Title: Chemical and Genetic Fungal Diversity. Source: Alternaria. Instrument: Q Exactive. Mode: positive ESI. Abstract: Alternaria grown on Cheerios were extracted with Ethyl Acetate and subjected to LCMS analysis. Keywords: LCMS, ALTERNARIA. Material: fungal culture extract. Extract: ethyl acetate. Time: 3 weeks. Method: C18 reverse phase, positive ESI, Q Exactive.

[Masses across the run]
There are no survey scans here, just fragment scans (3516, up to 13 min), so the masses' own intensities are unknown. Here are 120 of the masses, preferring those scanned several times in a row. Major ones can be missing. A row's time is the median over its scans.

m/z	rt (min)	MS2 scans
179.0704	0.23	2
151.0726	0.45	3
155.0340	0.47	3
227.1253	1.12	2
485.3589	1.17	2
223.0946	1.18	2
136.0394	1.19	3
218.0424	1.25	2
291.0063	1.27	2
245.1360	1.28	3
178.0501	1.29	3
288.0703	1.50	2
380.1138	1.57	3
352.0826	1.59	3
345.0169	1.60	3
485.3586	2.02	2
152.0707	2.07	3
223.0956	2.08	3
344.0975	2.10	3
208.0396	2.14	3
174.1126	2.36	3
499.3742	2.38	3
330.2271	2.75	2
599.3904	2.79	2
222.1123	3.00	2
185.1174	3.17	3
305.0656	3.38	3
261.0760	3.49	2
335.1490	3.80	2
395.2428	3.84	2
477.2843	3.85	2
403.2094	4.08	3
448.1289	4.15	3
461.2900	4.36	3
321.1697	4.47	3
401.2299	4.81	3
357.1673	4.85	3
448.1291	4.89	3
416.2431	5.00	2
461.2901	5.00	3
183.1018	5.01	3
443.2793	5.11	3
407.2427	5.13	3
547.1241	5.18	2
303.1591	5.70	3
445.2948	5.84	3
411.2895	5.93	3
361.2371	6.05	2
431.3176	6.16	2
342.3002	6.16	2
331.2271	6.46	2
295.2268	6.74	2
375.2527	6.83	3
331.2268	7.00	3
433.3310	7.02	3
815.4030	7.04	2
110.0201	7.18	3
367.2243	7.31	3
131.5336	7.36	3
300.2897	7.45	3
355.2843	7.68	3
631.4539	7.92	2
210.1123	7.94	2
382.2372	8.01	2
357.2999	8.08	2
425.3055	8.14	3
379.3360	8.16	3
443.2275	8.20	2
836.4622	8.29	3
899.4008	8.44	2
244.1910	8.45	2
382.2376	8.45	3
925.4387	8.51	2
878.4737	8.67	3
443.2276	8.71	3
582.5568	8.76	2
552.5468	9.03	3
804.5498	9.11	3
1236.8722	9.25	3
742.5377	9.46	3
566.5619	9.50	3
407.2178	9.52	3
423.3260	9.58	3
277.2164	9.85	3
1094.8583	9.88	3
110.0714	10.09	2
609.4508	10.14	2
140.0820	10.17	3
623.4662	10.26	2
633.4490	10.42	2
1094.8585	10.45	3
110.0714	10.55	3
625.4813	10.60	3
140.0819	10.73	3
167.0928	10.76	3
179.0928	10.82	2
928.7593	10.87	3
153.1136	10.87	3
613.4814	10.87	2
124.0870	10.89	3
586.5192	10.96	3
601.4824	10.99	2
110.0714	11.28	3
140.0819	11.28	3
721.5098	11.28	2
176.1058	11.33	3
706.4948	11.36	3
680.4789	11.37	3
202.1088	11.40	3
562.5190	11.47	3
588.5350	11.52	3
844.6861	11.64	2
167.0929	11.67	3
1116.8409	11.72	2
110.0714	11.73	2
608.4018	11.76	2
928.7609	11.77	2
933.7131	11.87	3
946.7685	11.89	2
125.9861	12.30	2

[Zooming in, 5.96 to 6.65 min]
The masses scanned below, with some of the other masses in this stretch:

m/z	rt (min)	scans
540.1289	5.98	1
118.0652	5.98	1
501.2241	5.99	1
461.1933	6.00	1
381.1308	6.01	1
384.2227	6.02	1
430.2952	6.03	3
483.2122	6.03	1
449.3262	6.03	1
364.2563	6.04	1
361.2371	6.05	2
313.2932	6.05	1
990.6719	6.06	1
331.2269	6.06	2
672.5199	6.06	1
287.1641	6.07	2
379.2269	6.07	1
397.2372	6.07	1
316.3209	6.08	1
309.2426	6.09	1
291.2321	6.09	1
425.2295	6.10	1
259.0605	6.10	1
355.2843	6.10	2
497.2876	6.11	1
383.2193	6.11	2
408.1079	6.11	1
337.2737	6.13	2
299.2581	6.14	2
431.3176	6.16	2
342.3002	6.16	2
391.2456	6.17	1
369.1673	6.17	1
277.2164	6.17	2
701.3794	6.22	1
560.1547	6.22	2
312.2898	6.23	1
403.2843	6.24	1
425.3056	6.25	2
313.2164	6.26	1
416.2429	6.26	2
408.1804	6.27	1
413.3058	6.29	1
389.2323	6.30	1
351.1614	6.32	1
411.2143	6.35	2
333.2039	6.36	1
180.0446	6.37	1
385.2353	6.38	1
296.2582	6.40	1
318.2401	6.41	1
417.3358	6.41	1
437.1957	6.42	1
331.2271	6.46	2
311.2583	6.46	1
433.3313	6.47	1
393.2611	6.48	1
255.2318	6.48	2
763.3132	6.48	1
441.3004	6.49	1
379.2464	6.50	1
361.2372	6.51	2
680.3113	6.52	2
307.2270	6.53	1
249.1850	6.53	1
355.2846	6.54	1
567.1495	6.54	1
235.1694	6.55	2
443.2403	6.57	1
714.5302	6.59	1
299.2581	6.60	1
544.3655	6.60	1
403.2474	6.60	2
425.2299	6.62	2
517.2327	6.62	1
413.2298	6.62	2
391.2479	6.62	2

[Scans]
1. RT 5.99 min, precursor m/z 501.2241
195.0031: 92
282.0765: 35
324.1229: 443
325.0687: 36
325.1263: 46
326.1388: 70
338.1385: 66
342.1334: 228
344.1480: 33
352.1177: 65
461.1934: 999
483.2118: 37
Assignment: Best ion formula, uncertain: C29H34NaO6+. Another ion of the same compound would help confirm this.
Peaks:
  461.1934: C26H30NaO6+

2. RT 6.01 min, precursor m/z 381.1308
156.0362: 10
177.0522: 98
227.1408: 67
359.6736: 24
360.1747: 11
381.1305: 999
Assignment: Ion C20H22NaO6+, likely [M+Na]+ of C20H22O6; structure open.

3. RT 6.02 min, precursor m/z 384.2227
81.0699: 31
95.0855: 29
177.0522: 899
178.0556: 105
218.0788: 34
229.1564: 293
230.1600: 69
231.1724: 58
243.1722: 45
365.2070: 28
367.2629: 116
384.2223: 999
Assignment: Ion C22H32NaO4+, likely [M+Na]+ of C22H32O4; structure open. What was isolated is the M+1 isotope of that ion.

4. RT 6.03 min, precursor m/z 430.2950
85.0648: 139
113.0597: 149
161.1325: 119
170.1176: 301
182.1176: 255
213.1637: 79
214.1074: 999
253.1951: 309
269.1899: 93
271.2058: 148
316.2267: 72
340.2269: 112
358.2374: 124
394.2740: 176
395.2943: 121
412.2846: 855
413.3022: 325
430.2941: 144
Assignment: [M+H]+ of C26H39NO4; best candidate, uncertain: CCC(C)c1c(O)c(C(=O)C2C3C(C)CC(C)CC3C=CC2C2(C)OC2C)c(O)n1C.
Peaks:
  430.2941: C26H40NO4+ (precursor)
  412.2846: C26H38NO3+
  394.2740: C26H36NO2+
  358.2374: C22H32NO3+
  340.2269: C22H30NO2+
  316.2267: C20H30NO2+
  271.2058: C19H27O+
  269.1899: C19H25O+
  253.1951: C19H25+
  214.1074: C10H16NO4+
  213.1637: C16H21+
  182.1176: C10H16NO2+
  170.1176: C9H16NO2+
  161.1325: C12H17+
  113.0597: C6H9O2+
  85.0648: C5H9O+
Structure candidates for C26H39NO4 [M+H]+, most likely first:
  CCC(C)c1c(O)c(C(=O)C2C3C(C)CC(C)CC3C=CC2C2(C)OC2C)c(O)n1C, p=0.55
  C=C(C(C)O)C1C=CC2CC(C)CC(C)C2C1C(O)=C1C(=O)C(C(C)CC)N(C)C1=O, p=0.06
  CC1=CC2CC(C)CC(C)C2C(C(=O)C2=C(O)C(C(C)C)N(C)C2=O)C1C1(C)OC1C, p=0.05
  CC(C)CC1C(=O)C(=C(O)C2C3C(C)CC(C)CC3C=CC2C2(C)OC2C)C(=O)N1C, p=0.03
  not listed, p=0.31

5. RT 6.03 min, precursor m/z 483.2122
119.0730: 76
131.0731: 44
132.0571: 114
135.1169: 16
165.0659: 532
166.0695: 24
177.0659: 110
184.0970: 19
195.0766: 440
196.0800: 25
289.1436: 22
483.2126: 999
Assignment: Best ion formula, uncertain: C26H31N2O7+.
Peaks:
  483.2126: C26H31N2O7+ (precursor)
  289.1436: C17H21O4+
  195.0766: C9H11N2O3+
  177.0659: C9H9N2O2+
  165.0659: C8H9N2O2+
  132.0571: C9H8O+•
  119.0730: C8H9N+•

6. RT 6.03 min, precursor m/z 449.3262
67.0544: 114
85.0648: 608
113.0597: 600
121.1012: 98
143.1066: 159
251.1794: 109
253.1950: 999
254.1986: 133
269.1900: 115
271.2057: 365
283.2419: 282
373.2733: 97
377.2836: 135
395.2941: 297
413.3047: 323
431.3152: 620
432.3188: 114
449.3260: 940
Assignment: Best ion formula, uncertain: C27H45O5+.
Peaks:
  449.3260: C27H45O5+ (precursor)
  431.3152: C27H43O4+
  413.3047: C27H41O3+
  395.2941: C27H39O2+
  377.2836: C27H37O+
  373.2733: C24H37O3+
  283.2419: C21H31+
  271.2057: C19H27O+
  143.1066: C8H15O2+
  121.1012: C9H13+
  113.0597: C6H9O2+
  85.0648: C5H9O+
  67.0544: C5H7+

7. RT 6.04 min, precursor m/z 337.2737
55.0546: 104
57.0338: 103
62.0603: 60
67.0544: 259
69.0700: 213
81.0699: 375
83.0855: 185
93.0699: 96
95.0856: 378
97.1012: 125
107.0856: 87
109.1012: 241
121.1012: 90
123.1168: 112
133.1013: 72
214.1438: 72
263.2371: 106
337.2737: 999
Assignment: Tentatively the lipid MG 18:2 (C21H38O4, [M+H-H2O]+).
Peaks:
  337.2737: C21H37O3+ (precursor)
  263.2371: C18H31O+
  133.1013: C10H13+
  123.1168: C9H15+
  121.1012: C9H13+
  109.1012: C8H13+
  107.0856: C8H11+
  97.1012: C7H13+
  95.0856: C7H11+
  93.0699: C7H9+
  83.0855: C6H11+
  81.0699: C6H9+
  69.0700: C5H9+
  67.0544: C5H7+
  57.0338: C3H5O+
  55.0546: C4H7+

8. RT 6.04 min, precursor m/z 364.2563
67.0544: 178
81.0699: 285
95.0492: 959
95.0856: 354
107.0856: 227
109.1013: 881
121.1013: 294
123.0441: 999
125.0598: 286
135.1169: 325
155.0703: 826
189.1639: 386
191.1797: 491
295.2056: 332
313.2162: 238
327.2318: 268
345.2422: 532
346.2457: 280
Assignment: Ion C22H35O4+, likely [M+H]+ of C22H34O4; structure open. What was isolated is the M+1 isotope of that ion.

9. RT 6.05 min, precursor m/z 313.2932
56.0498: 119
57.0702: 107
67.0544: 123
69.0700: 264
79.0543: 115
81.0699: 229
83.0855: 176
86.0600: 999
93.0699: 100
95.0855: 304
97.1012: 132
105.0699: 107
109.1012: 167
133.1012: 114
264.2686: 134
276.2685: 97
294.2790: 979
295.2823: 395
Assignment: Best ion formula, uncertain: C19H38NO2+. What was isolated is the M+1 isotope of that ion.

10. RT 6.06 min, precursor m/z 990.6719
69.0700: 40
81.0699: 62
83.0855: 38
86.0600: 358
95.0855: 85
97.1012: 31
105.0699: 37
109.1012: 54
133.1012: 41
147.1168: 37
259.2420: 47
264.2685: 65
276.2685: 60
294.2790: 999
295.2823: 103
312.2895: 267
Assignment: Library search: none. Formula: undetermined. Small ions: 109.1012 C8H13+, 95.0855 C7H11+, 86.0600 C4H8NO+, 81.0699 C6H9+.

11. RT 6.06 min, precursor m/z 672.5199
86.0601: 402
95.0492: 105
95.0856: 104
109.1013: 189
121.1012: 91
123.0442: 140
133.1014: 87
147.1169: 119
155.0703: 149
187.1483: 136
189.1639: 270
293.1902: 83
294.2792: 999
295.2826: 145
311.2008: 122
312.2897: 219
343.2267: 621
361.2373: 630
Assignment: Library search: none. Formula candidates: C41H70NO6+, score 0.90. Under C41H70NO6+: peaks explained: 361.2373 C22H33O4+, 343.2267 C22H31O3+, 312.2897 C19H38NO2+, 311.2008 C21H27O2+, 294.2792 C19H36NO+, 293.1902 C21H25O+, 189.1639 C14H21+, 187.1483 C14H19+, 155.0703 C8H11O3+, 147.1169 C11H15+, 133.1014 C10H13+, 123.0442 C7H7O2+, 121.1012 C9H13+, 109.1013 C8H13+, 95.0856 C7H11+, 95.0492 C6H7O+.

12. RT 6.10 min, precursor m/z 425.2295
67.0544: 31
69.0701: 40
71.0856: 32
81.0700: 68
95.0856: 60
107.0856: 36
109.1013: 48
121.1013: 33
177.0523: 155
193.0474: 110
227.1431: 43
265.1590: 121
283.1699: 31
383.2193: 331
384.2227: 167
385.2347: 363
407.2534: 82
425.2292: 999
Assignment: Best ion formula, uncertain: C24H34NaO5+.
Peaks:
  425.2292: C24H34NaO5+ (precursor)
  383.2193: C22H32NaO4+
  283.1699: C19H23O2+
  265.1590: C19H21O+
  227.1431: C16H19O+
  193.0474: C8H10NaO4+
  177.0523: C8H10NaO3+
  121.1013: C9H13+
  109.1013: C8H13+
  107.0856: C8H11+
  95.0856: C7H11+
  81.0700: C6H9+
  71.0856: C5H11+
  69.0701: C5H9+
  67.0544: C5H7+

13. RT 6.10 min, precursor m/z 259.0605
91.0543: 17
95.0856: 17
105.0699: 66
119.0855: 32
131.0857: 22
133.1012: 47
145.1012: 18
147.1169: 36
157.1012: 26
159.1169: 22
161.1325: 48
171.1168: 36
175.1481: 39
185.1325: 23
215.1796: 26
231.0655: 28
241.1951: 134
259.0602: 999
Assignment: Best ion formula, uncertain: C14H11O5+. Another ion of the same compound would help confirm this.

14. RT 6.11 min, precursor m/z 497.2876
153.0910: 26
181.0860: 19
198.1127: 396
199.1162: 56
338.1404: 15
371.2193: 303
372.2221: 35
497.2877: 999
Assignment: The ion is C28H42NaO6+. This scan alone may not settle the call.

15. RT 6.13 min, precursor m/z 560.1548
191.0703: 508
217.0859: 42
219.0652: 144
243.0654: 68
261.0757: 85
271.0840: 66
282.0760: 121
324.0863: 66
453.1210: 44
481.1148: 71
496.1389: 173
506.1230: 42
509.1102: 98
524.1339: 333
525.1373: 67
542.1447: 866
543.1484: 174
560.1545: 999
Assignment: Tentatively COc1cc(O)c2c(c1)C1=CC3=Nc4cc(C)c(-c5cc(OC)cc(O)c5C(=O)O)cc4OC3(O)CC1(C)OC2=O or a related isomer (C30H25NO10, [M+H]+). Class: Benzoxazines.
Peaks:
  560.1545: C30H26NO10+ (precursor)
  542.1447: C30H24NO9+
  524.1339: C30H22NO8+
  509.1102: C29H19NO8+•
  506.1230: C30H20NO7+
  496.1389: C29H22NO7+
  324.0863: C18H14NO5+
  282.0760: C16H12NO4+
  261.0757: C14H13O5+
  243.0654: C14H11O4+
  219.0652: C12H11O4+
  217.0859: C13H13O3+
  191.0703: C11H11O3+
Structure candidates for C30H25NO10 [M+H]+, most likely first:
  COc1cc(O)c2c(c1)C1=CC3=Nc4cc(C)c(-c5cc(OC)cc(O)c5C(=O)O)cc4OC3(O)CC1(C)OC2=O, p=0.41
  not listed, p=0.59

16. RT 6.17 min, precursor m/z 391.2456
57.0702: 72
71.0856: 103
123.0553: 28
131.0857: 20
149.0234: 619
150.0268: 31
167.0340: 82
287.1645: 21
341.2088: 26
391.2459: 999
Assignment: Ion C21H36NaO5+, likely [M+Na]+ of C21H36O5; structure open. This scan alone may not settle the call.
Peaks:
  391.2459: C21H36NaO5+ (precursor)
  167.0340: C8H7O4+
  149.0234: C8H5O3+
  71.0856: C5H11+
  57.0702: C4H9+

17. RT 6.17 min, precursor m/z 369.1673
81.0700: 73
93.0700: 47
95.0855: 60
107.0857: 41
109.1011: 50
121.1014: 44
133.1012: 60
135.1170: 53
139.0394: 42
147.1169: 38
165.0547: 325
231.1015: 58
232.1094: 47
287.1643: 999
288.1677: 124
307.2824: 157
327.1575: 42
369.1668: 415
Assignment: Ion C20H26NaO5+, likely [M+Na]+ of C20H26O5; structure open.
Peaks:
  369.1668: C20H26NaO5+ (precursor)
  327.1575: C18H24NaO4+
  287.1643: C18H23O3+
  231.1015: C14H15O3+
  165.0547: C9H9O3+
  139.0394: C7H7O3+
  135.1170: C10H15+
  133.1012: C10H13+
  121.1014: C9H13+
  109.1011: C8H13+
  107.0857: C8H11+
  95.0855: C7H11+
  93.0700: C7H9+
  81.0700: C6H9+
Structure candidates for C20H26O5 [M+Na]+, most likely first:
  COc1cc(C2C(C)C=CC3CCCCC32)oc(=O)c1COC(C)=O (in silico), p=0.09
  CC=CC=CCCCCC=Cc1cc(OC)c(COC(C)=O)c(=O)o1 (in silico), p=0.03
  not listed, p=0.88

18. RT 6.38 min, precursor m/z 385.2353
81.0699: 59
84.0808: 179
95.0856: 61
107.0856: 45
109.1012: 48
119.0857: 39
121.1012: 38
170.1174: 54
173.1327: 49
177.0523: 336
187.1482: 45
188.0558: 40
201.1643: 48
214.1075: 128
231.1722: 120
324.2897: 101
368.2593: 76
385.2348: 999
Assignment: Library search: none. Formula: undetermined. Small ions: 173.1327 C13H17+, 170.1174 C9H16NO2+, 121.1012 C9H13+, 119.0857 C9H11+, 109.1012 C8H13+, 107.0856 C8H11+, 95.0856 C7H11+, 84.0808 C5H10N+, 81.0699 C6H9+. Often a marker: 84.0808 (lysine or pipecolate immonium); isomers are possible.

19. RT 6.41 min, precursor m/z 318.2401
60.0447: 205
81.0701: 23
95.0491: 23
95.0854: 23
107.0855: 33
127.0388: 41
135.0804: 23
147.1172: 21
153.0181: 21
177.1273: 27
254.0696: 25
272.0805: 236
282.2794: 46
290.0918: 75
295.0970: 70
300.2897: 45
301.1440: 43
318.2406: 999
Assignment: The ion is C18H33NNaO2+. Another ion of the same compound would help confirm this.

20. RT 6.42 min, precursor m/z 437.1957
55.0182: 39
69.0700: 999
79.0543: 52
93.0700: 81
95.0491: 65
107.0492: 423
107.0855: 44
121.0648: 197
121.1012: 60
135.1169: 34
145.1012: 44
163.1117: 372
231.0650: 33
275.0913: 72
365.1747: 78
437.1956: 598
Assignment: Best ion formula, uncertain: C26H29O6+.
Peaks:
  437.1956: C26H29O6+ (precursor)
  365.1747: C23H25O4+
  275.0913: C15H15O5+
  163.1117: C11H15O+
  145.1012: C11H13+
  121.1012: C9H13+
  121.0648: C8H9O+
  107.0855: C8H11+
  107.0492: C7H7O+
  95.0491: C6H7O+
  93.0700: C7H9+
  79.0543: C6H7+
  69.0700: C5H9+

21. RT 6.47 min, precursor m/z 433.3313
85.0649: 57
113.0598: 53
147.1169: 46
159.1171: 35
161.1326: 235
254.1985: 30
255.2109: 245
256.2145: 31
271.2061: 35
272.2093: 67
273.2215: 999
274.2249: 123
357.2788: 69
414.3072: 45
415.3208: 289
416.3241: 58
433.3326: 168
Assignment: Tentatively Barbourgenin, CC1C2C(CC3C4CCC5CC(O)CCC5(C)C4CCC32C)OC12CCC(CO)CO2 or a related isomer (C27H44O4, [M+H]+).
Peaks:
  433.3326: C27H45O4+ (precursor)
  415.3208: C27H43O3+
  357.2788: C24H37O2+
  273.2215: C19H29O+
  255.2109: C19H27+
  161.1326: C12H17+
  147.1169: C11H15+
  113.0598: C6H9O2+
  85.0649: C5H9O+

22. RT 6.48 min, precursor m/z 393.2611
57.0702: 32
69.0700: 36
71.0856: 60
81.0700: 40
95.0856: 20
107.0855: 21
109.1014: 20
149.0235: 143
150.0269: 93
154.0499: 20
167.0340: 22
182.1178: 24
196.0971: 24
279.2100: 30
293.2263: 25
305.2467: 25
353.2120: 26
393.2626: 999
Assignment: Best ion formula, uncertain: C21H38NaO5+. This scan alone may not settle the call.

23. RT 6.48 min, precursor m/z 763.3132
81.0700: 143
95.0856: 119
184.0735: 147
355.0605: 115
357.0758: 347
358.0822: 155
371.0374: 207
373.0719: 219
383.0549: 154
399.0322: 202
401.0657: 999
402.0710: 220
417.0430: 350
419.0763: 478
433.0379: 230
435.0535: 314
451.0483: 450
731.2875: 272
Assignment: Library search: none. Formula: undetermined. Precursor loses CH4O to 731.2875. Small ions: 95.0856 C7H11+, 81.0700 C6H9+.

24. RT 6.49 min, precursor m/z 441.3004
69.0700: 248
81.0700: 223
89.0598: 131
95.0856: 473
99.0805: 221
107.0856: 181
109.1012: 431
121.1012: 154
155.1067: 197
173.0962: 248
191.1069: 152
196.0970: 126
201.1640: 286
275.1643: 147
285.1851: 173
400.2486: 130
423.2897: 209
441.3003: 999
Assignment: Ion C28H41O4+, likely [M+H]+ of C28H40O4; structure open. Class: Steroids and steroid derivatives.
Peaks:
  441.3003: C28H41O4+ (precursor)
  423.2897: C28H39O3+
  285.1851: C19H25O2+
  275.1643: C17H23O3+
  201.1640: C15H21+
  191.1069: C12H15O2+
  173.0962: C12H13O+
  155.1067: C9H15O2+
  121.1012: C9H13+
  109.1012: C8H13+
  107.0856: C8H11+
  99.0805: C6H11O+
  95.0856: C7H11+
  81.0700: C6H9+
  69.0700: C5H9+

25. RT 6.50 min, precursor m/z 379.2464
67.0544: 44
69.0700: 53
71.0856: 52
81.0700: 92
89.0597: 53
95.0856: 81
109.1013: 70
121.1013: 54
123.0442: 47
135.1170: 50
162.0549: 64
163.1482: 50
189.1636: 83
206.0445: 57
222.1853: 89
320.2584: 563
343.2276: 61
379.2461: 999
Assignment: Best ion formula, uncertain: C22H35O5+. This scan alone may not settle the call.

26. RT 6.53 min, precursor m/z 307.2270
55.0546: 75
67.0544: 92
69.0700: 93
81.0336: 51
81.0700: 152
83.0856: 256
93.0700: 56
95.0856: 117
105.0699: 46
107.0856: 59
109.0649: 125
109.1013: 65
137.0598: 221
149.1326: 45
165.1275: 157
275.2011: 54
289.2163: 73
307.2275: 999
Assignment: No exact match. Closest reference: FA 18:4 ([M+H]+ 277.2162), shifted by +30.0106 (+CH2O). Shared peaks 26, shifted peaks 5. Formula C19H30O3, [M+H]+. The scaffold is a hypothesis.
Peaks:
  307.2275: C19H31O3+ (precursor)
  289.2163: C19H29O2+
  165.1275: C11H17O+
  149.1326: C11H17+
  109.1013: C8H13+
  109.0649: C7H9O+
  107.0856: C8H11+
  105.0699: C8H9+
  95.0856: C7H11+
  93.0700: C7H9+
  83.0856: C6H11+
  81.0700: C6H9+
  81.0336: C5H5O+
  69.0700: C5H9+
  67.0544: C5H7+
  55.0546: C4H7+

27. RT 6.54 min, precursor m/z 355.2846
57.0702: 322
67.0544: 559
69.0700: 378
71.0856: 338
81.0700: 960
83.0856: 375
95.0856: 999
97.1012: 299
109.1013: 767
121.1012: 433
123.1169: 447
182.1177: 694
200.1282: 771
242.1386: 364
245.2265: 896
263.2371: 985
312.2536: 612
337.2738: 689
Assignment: Ion C21H39O4+, likely [M+H]+ of C21H38O4; structure open.
Peaks:
  337.2738: C21H37O3+
  263.2371: C18H31O+
  245.2265: C18H29+
  123.1169: C9H15+
  121.1012: C9H13+
  109.1013: C8H13+
  97.1012: C7H13+
  95.0856: C7H11+
  83.0856: C6H11+
  81.0700: C6H9+
  71.0856: C5H11+
  69.0700: C5H9+
  67.0544: C5H7+
  57.0702: C4H9+

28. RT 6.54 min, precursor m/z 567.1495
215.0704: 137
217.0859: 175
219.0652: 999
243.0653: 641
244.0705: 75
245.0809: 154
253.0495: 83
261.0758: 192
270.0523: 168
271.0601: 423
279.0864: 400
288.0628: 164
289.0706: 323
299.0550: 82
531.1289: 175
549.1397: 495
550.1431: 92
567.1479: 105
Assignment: Ion C29H27O12+, likely [M+H]+ of C29H26O12; structure open.
Peaks:
  567.1479: C29H27O12+ (precursor)
  549.1397: C29H25O11+
  531.1289: C29H23O10+
  299.0550: C16H11O6+
  289.0706: C15H13O6+
  288.0628: C15H12O6+•
  279.0864: C14H15O6+
  271.0601: C15H11O5+
  270.0523: C15H10O5+•
  261.0758: C14H13O5+
  253.0495: C15H9O4+
  245.0809: C14H13O4+
  243.0653: C14H11O4+
  219.0652: C12H11O4+
  217.0859: C13H13O3+
  215.0704: C13H11O3+

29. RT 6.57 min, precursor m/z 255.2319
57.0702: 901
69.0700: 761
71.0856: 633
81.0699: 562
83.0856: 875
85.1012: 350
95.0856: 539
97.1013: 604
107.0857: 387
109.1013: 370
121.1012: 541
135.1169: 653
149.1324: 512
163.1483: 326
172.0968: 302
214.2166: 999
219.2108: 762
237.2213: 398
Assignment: The ion is C16H31O2+.
Peaks:
  237.2213: C16H29O+
  219.2108: C16H27+
  135.1169: C10H15+
  121.1012: C9H13+
  109.1013: C8H13+
  107.0857: C8H11+
  97.1013: C7H13+
  95.0856: C7H11+
  85.1012: C6H13+
  83.0856: C6H11+
  81.0699: C6H9+
  71.0856: C5H11+
  69.0700: C5H9+
  57.0702: C4H9+

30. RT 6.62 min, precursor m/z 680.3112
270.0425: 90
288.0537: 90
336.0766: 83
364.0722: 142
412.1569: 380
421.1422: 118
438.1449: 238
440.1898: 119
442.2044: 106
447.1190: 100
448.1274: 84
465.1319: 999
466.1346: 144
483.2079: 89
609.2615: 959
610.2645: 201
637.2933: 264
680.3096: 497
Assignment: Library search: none. Formula: undetermined.

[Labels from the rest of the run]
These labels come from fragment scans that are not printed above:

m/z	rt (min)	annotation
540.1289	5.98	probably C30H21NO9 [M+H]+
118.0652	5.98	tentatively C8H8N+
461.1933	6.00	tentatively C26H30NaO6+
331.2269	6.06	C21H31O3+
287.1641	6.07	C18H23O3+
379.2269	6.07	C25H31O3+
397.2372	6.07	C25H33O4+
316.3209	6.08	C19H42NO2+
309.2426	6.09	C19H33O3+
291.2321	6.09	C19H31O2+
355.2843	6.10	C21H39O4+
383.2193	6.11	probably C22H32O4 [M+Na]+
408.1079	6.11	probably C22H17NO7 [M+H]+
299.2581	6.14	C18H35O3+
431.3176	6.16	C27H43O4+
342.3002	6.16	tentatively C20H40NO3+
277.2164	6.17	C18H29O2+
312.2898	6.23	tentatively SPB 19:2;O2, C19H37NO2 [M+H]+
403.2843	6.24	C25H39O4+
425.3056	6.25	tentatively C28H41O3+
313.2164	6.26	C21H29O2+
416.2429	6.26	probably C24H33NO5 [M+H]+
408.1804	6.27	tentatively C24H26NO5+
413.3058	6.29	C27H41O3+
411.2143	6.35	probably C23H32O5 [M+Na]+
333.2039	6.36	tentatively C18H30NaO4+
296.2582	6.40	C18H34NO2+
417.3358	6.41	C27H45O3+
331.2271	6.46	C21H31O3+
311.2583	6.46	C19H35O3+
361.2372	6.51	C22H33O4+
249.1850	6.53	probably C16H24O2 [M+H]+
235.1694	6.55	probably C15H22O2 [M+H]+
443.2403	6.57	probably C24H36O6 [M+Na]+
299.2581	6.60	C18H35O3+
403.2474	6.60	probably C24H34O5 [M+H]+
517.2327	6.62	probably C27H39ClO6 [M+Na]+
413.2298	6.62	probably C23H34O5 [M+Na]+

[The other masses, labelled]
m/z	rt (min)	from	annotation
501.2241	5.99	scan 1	tentatively C29H34NaO6+
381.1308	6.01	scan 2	probably C20H22O6 [M+Na]+
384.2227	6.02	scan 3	perhaps an isotope peak of C22H32NaO4+
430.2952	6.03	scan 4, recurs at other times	tentatively CCC(C)c1c(O)c(C(=O)C2C3C(C)CC(C)CC3C=CC2C2(C)OC2C)c(O)n1C, C26H39NO4 [M+H]+ (perhaps background, or a peak's tail)
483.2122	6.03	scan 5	tentatively C26H31N2O7+
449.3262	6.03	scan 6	tentatively C27H45O5+
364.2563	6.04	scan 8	perhaps an isotope peak of C22H35O4+
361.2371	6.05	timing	probably [M+H]+ of the molecule that gives 383.2193 (C22H32O4)
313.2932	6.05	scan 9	perhaps an isotope peak of C19H38NO2+
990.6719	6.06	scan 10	unassigned
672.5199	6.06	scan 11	unassigned
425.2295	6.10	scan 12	tentatively C24H34NaO5+
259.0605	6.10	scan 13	tentatively C14H11O5+
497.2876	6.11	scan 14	probably C28H42NaO6+
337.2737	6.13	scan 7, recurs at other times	tentatively MG 18:2, C21H38O4 [M+H-H2O]+ (perhaps background, or a peak's tail)
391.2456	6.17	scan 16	probably C21H36O5 [M+Na]+
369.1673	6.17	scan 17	probably C20H26O5 [M+Na]+
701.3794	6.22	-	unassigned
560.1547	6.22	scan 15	tentatively COc1cc(O)c2c(c1)C1=CC3=Nc4cc(C)c(-c5cc(OC)cc(O)c5C(=O)O)cc4OC3(O)CC1(C)OC2=O or an isomer, C30H25NO10 [M+H]+
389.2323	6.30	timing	probably [M+H]+ of the molecule that gives 411.2143 (C23H32O5)
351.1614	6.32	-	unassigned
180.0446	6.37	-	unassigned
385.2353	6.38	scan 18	unassigned
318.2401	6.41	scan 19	probably C18H33NNaO2+
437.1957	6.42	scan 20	tentatively C26H29O6+
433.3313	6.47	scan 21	tentatively Barbourgenin or an isomer, C27H44O4 [M+H]+
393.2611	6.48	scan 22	tentatively C21H38NaO5+
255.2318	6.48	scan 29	C16H31O2+
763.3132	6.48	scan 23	unassigned
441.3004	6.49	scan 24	probably C28H40O4 [M+H]+
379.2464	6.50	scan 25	tentatively C22H35O5+
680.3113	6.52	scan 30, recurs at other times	unassigned (perhaps background, or a peak's tail)
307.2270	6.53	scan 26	probably C19H30O3 [M+H]+
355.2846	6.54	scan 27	probably C21H38O4 [M+H]+
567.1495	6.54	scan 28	probably C29H26O12 [M+H]+
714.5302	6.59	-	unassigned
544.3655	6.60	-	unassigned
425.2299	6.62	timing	probably [M+Na]+ of the molecule that gives 403.2474 (C24H34O5)
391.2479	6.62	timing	probably [M+H]+ of the molecule that gives 413.2298 (C23H34O5)

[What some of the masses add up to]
- At 6.11 min, 2 masses probably come from one molecule, C22H32O4: 383.2193 [M+Na]+ and 361.2371 [M+H]+.
- At 6.35 min, 2 masses probably come from one molecule, C23H32O5: 411.2143 [M+Na]+ and 389.2323 [M+H]+.
- At 6.60 min, 2 masses probably come from one molecule, C24H34O5: 403.2474 [M+H]+ and 425.2299 [M+Na]+.
- At 6.62 min, 2 masses probably come from one molecule, C23H34O5: 413.2298 [M+Na]+ and 391.2479 [M+H]+.